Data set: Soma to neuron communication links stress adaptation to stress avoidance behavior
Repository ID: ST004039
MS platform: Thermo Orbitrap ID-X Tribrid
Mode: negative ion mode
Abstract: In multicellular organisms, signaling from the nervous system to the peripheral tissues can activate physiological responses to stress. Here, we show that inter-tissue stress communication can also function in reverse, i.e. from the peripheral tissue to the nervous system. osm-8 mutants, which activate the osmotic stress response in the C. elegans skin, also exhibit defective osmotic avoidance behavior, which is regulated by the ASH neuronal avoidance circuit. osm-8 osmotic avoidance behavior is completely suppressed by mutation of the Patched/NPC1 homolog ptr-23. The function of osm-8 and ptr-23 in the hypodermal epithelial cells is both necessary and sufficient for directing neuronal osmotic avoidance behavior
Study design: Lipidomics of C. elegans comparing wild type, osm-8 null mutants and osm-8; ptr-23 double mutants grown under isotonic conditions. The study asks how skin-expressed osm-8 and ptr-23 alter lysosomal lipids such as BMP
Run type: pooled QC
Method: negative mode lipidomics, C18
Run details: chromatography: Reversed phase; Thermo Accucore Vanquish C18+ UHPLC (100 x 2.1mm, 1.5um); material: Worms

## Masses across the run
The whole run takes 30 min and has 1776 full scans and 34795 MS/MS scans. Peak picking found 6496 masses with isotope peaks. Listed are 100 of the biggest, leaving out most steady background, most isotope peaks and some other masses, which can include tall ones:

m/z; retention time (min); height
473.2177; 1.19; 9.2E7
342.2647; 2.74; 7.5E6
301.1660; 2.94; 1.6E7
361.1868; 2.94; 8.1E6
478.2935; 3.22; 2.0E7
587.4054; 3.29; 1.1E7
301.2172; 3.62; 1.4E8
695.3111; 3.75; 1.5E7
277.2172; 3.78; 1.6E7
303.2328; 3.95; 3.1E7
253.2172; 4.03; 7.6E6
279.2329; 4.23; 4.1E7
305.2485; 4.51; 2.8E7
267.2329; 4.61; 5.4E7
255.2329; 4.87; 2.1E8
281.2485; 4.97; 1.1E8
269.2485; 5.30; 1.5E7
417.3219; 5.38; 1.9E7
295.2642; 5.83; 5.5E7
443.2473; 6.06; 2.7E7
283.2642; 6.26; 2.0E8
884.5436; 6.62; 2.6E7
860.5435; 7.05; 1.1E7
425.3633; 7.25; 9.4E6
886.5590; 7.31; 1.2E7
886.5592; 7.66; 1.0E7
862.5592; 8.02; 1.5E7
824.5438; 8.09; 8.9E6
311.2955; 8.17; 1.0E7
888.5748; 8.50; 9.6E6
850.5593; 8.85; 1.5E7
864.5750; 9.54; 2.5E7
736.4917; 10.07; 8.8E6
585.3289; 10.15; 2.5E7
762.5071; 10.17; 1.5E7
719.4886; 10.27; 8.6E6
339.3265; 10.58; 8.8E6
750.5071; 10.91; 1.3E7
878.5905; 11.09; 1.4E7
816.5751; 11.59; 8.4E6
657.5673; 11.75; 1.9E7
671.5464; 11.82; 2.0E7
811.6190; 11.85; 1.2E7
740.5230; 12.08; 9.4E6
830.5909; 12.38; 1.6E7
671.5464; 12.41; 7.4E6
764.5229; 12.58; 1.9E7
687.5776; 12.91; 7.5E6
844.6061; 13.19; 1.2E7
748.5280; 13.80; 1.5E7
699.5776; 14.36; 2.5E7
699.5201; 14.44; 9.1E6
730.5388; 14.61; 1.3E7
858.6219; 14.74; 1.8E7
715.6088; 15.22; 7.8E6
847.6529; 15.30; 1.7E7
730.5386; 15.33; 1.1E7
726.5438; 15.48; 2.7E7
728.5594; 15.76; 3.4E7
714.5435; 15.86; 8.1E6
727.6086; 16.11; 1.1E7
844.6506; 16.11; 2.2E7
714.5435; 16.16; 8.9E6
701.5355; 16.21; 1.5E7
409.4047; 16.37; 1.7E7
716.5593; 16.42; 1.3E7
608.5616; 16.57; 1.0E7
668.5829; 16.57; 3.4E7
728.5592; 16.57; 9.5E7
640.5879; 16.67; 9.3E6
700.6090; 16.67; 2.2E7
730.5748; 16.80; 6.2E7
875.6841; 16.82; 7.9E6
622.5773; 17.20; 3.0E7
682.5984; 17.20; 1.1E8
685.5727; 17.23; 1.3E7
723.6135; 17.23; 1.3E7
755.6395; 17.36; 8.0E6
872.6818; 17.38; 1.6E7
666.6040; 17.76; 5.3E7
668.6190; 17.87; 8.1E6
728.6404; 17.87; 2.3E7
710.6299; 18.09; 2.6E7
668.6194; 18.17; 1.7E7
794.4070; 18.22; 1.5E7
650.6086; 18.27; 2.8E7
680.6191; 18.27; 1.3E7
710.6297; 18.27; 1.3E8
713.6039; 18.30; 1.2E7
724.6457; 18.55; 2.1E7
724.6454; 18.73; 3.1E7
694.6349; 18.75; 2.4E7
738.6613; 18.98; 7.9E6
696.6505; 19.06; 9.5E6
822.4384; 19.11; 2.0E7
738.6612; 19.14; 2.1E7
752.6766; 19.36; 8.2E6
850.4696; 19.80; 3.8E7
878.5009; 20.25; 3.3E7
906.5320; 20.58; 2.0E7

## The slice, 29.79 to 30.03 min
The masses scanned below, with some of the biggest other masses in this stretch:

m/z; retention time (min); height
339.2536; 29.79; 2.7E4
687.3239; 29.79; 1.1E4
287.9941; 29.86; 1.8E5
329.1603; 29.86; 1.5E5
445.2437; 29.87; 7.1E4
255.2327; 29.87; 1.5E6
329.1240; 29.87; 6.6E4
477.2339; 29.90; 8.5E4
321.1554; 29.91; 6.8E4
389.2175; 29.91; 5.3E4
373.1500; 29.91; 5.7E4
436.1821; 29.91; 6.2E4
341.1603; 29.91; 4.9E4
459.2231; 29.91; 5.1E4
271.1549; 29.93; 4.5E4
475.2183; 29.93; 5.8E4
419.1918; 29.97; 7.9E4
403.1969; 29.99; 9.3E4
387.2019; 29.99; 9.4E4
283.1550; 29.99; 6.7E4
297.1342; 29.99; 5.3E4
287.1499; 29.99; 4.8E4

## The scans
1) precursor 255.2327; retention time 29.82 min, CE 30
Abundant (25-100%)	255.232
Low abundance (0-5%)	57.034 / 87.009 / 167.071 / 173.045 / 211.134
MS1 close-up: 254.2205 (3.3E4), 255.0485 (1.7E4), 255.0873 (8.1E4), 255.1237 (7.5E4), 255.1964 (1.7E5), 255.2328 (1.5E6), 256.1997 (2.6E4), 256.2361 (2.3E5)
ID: Best ion formula, uncertain: C16H31O2-.

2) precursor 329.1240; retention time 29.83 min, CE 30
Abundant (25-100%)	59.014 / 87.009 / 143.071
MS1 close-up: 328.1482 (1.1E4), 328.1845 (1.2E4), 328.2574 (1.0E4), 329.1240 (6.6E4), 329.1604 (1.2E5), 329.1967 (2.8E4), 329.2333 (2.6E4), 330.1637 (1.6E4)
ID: Ion formula C15H21O8-; adduct and structure open. This scan alone may not settle the call. Estimated probability 0.92. The spectrum may be mixed.
Fragment ions:
- 59.014 = C2H3O2-
- 87.009 = C3H3O3-
- 143.071 = C7H11O3- loss of C8H10O5

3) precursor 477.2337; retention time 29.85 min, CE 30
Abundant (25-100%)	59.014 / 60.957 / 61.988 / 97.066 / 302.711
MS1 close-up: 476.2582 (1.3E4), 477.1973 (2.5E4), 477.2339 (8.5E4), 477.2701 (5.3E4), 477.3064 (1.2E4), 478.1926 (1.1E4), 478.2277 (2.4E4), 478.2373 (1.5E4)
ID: Best ion formula, uncertain: C22H37O11-. Estimated probability 0.64. The spectrum may be mixed.
Fragment ions:
- 59.014 = C2H3O2-
- 97.066 = C6H9O-

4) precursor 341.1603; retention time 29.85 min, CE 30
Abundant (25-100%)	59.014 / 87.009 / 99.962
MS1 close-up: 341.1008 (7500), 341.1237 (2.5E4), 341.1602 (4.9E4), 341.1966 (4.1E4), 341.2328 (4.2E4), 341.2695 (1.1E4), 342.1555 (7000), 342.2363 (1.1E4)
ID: Best ion formula, uncertain: C17H25O7-. Estimated probability 0.64. The spectrum may be mixed.
Fragment ions:
- 59.014 = C2H3O2-
- 87.009 = C3H3O3-

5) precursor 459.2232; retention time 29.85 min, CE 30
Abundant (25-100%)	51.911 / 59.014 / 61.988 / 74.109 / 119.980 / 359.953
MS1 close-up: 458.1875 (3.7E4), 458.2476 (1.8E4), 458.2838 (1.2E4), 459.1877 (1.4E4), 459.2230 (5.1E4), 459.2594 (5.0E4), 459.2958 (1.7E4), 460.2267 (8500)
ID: Best ion formula, uncertain: C22H35O10-. Another ion of the same compound would help confirm this. Much of the strong signal is not assigned to this ion. The spectrum may be mixed.

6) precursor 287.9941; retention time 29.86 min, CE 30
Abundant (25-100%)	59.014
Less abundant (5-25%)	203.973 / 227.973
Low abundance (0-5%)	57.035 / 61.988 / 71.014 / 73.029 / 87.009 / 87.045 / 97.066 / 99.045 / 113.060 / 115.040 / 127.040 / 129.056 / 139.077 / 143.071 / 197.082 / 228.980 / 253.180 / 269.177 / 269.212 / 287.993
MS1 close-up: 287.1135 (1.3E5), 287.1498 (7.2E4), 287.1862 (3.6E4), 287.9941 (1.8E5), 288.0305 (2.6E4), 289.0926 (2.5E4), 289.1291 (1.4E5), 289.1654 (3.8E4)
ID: Precursor loses C2H4O2 to 227.973. Ranked ion formulas (unconfirmed): C8H8N3O5P2- 0.38; C6H11NO8PS- 0.33.

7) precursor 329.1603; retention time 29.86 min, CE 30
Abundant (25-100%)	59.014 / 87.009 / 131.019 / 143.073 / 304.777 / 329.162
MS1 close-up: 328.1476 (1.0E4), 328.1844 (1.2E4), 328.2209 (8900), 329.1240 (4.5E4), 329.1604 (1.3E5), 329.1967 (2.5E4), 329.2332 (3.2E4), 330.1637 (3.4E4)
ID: Best ion formula, uncertain: C16H25O7-. Estimated probability 0.86.
Fragment ions:
- 59.014 = C2H3O2-
- 87.009 = C3H3O3-
- 329.162 = precursor

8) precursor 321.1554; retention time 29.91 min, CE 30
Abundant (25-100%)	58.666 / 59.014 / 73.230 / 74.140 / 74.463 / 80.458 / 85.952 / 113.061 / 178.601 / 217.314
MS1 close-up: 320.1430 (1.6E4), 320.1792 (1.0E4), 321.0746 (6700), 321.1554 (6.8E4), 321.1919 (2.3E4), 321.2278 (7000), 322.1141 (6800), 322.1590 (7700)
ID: Best ion formula, uncertain: C14H25O8-. Much of the strong signal is not assigned to this ion.

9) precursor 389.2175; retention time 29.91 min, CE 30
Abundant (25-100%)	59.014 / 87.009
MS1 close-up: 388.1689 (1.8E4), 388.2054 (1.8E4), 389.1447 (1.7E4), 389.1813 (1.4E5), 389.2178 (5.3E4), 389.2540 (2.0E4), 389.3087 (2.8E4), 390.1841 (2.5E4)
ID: Ion formula C19H33O8-; adduct and structure open. Estimated probability 0.96. The spectrum may be mixed.
Fragment ions:
- 59.014 = C2H3O2-
- 87.009 = C3H3O3-

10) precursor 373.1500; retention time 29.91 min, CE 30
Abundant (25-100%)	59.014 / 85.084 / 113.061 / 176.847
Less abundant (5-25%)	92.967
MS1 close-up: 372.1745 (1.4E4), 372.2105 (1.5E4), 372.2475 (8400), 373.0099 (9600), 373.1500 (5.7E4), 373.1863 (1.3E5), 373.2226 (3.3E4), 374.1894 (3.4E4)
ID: Best ion formula, uncertain: C17H25O9-. Estimated probability 0.85. The spectrum may be mixed.
Fragment ions:
- 59.014 = C2H3O2-
- 113.061 = C6H9O2-

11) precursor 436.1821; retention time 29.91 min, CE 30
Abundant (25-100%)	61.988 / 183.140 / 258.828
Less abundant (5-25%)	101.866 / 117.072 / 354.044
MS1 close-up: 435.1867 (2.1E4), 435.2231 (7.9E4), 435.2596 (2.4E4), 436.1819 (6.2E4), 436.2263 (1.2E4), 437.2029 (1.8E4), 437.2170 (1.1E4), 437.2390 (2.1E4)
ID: Ranked ion formulas (unconfirmed): C18H30NO11- 0.30.

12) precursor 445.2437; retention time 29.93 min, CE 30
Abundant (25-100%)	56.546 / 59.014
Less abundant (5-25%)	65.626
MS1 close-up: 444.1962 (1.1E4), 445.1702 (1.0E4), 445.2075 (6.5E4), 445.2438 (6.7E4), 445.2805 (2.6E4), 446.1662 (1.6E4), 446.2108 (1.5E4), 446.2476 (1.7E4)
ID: Best ion formula, uncertain: C22H37O9-. This scan alone may not settle the call. Estimated probability 0.81. The spectrum may be mixed.
Fragment ions:
- 59.014 = C2H3O2-

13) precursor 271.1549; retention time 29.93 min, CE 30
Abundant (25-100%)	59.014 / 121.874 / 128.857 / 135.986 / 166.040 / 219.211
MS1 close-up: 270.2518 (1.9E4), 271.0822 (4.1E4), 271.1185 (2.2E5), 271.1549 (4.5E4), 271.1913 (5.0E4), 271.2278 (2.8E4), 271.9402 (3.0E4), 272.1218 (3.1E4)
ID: Best ion formula, uncertain: C14H23O5-. The spectrum may be mixed.

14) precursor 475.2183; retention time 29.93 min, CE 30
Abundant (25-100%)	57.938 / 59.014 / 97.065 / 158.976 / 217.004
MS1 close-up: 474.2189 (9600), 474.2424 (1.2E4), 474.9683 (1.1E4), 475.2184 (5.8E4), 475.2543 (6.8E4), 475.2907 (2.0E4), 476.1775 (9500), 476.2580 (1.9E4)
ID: Best ion formula, uncertain: C22H35O11-. Another ion of the same compound would help confirm this. Much of the strong signal is not assigned to this ion. The spectrum may be mixed.

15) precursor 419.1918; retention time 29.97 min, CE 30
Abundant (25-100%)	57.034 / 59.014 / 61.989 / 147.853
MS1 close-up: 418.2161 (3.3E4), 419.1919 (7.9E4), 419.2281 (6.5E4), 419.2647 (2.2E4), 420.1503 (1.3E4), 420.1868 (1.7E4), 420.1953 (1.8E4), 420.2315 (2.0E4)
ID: Best ion formula, uncertain: C19H31O10-. Estimated probability 0.85. The spectrum may be mixed.
Fragment ions:
- 57.034 = C3H5O-
- 59.014 = C2H3O2-

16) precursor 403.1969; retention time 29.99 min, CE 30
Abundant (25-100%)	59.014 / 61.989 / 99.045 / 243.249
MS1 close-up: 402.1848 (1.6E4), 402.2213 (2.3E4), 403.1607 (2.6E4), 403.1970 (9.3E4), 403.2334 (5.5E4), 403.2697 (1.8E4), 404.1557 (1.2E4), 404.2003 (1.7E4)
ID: Best ion formula, uncertain: C19H31O9-. Estimated probability 0.85. The spectrum may be mixed.
Fragment ions:
- 59.014 = C2H3O2-
- 99.045 = C5H7O2-

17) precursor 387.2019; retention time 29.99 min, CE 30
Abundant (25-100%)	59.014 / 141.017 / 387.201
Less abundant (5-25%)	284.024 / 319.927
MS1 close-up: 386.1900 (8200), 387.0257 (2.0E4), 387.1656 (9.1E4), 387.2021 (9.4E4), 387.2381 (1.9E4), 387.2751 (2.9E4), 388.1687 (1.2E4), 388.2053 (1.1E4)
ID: Best ion formula, uncertain: C19H31O8-. Estimated probability 0.72. The spectrum may be mixed.
Fragment ions:
- 59.014 = C2H3O2-
- 387.201 = precursor

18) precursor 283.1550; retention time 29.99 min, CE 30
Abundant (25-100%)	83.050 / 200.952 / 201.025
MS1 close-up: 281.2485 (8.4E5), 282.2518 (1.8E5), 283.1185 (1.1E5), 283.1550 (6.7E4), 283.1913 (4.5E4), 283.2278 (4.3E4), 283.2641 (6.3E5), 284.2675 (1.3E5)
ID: Best ion formula, uncertain: C15H23O5-. This scan alone may not settle the call. The spectrum may be mixed.

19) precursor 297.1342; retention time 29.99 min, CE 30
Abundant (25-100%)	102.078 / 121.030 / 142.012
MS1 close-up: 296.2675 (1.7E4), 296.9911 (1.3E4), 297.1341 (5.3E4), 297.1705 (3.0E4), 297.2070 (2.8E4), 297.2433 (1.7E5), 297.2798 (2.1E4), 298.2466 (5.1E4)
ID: Best ion formula, uncertain: C15H21O6-. The spectrum may be mixed.

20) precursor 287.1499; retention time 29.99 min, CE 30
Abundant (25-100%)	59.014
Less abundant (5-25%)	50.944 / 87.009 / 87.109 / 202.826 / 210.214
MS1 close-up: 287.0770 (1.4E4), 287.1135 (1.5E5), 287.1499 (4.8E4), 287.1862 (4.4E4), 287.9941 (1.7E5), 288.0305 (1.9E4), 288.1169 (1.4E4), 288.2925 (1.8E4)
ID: Best ion formula, uncertain: C14H23O6-. Estimated probability 0.77. The spectrum may be mixed.
Fragment ions:
- 59.014 = C2H3O2-
- 87.009 = C3H3O3-

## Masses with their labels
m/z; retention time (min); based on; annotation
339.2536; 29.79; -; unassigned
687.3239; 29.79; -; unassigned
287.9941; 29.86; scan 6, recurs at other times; unassigned (perhaps background, or a peak's tail)
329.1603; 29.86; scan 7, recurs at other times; tentatively C16H25O7- (perhaps background, or a peak's tail)
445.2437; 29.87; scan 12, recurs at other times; tentatively C22H37O9- (the spectrum may be mixed) (perhaps background, or a peak's tail)
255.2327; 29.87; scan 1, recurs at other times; tentatively C16H31O2- (perhaps background, or a peak's tail)
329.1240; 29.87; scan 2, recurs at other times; probably C15H21O8- (the spectrum may be mixed) (perhaps background, or a peak's tail)
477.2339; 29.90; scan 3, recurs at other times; tentatively C22H37O11- (the spectrum may be mixed) (perhaps background, or a peak's tail)
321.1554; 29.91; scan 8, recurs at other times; tentatively C14H25O8- (the spectrum may be mixed) (perhaps background, or a peak's tail)
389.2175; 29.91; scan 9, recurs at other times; C19H33O8- (the spectrum may be mixed) (perhaps background, or a peak's tail)
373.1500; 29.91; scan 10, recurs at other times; tentatively C17H25O9- (the spectrum may be mixed) (perhaps background, or a peak's tail)
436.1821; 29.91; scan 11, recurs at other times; unassigned (perhaps background, or a peak's tail)
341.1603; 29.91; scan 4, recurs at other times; tentatively C17H25O7- (the spectrum may be mixed) (perhaps background, or a peak's tail)
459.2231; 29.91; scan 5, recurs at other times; tentatively C22H35O10- (the spectrum may be mixed) (perhaps background, or a peak's tail)
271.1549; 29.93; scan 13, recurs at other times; tentatively C14H23O5- (the spectrum may be mixed) (perhaps background, or a peak's tail)
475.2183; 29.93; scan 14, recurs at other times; tentatively C22H35O11- (the spectrum may be mixed) (perhaps background, or a peak's tail)
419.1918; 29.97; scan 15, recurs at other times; tentatively C19H31O10- (the spectrum may be mixed) (perhaps background, or a peak's tail)
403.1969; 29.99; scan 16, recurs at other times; tentatively C19H31O9- (the spectrum may be mixed) (perhaps background, or a peak's tail)
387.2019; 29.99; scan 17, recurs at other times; tentatively C19H31O8- (the spectrum may be mixed) (perhaps background, or a peak's tail)
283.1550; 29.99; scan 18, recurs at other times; tentatively C15H23O5- (the spectrum may be mixed) (perhaps background, or a peak's tail)
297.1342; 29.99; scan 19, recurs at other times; tentatively C15H21O6- (the spectrum may be mixed) (perhaps background, or a peak's tail)
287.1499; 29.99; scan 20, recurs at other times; tentatively C14H23O6- (the spectrum may be mixed) (perhaps background, or a peak's tail)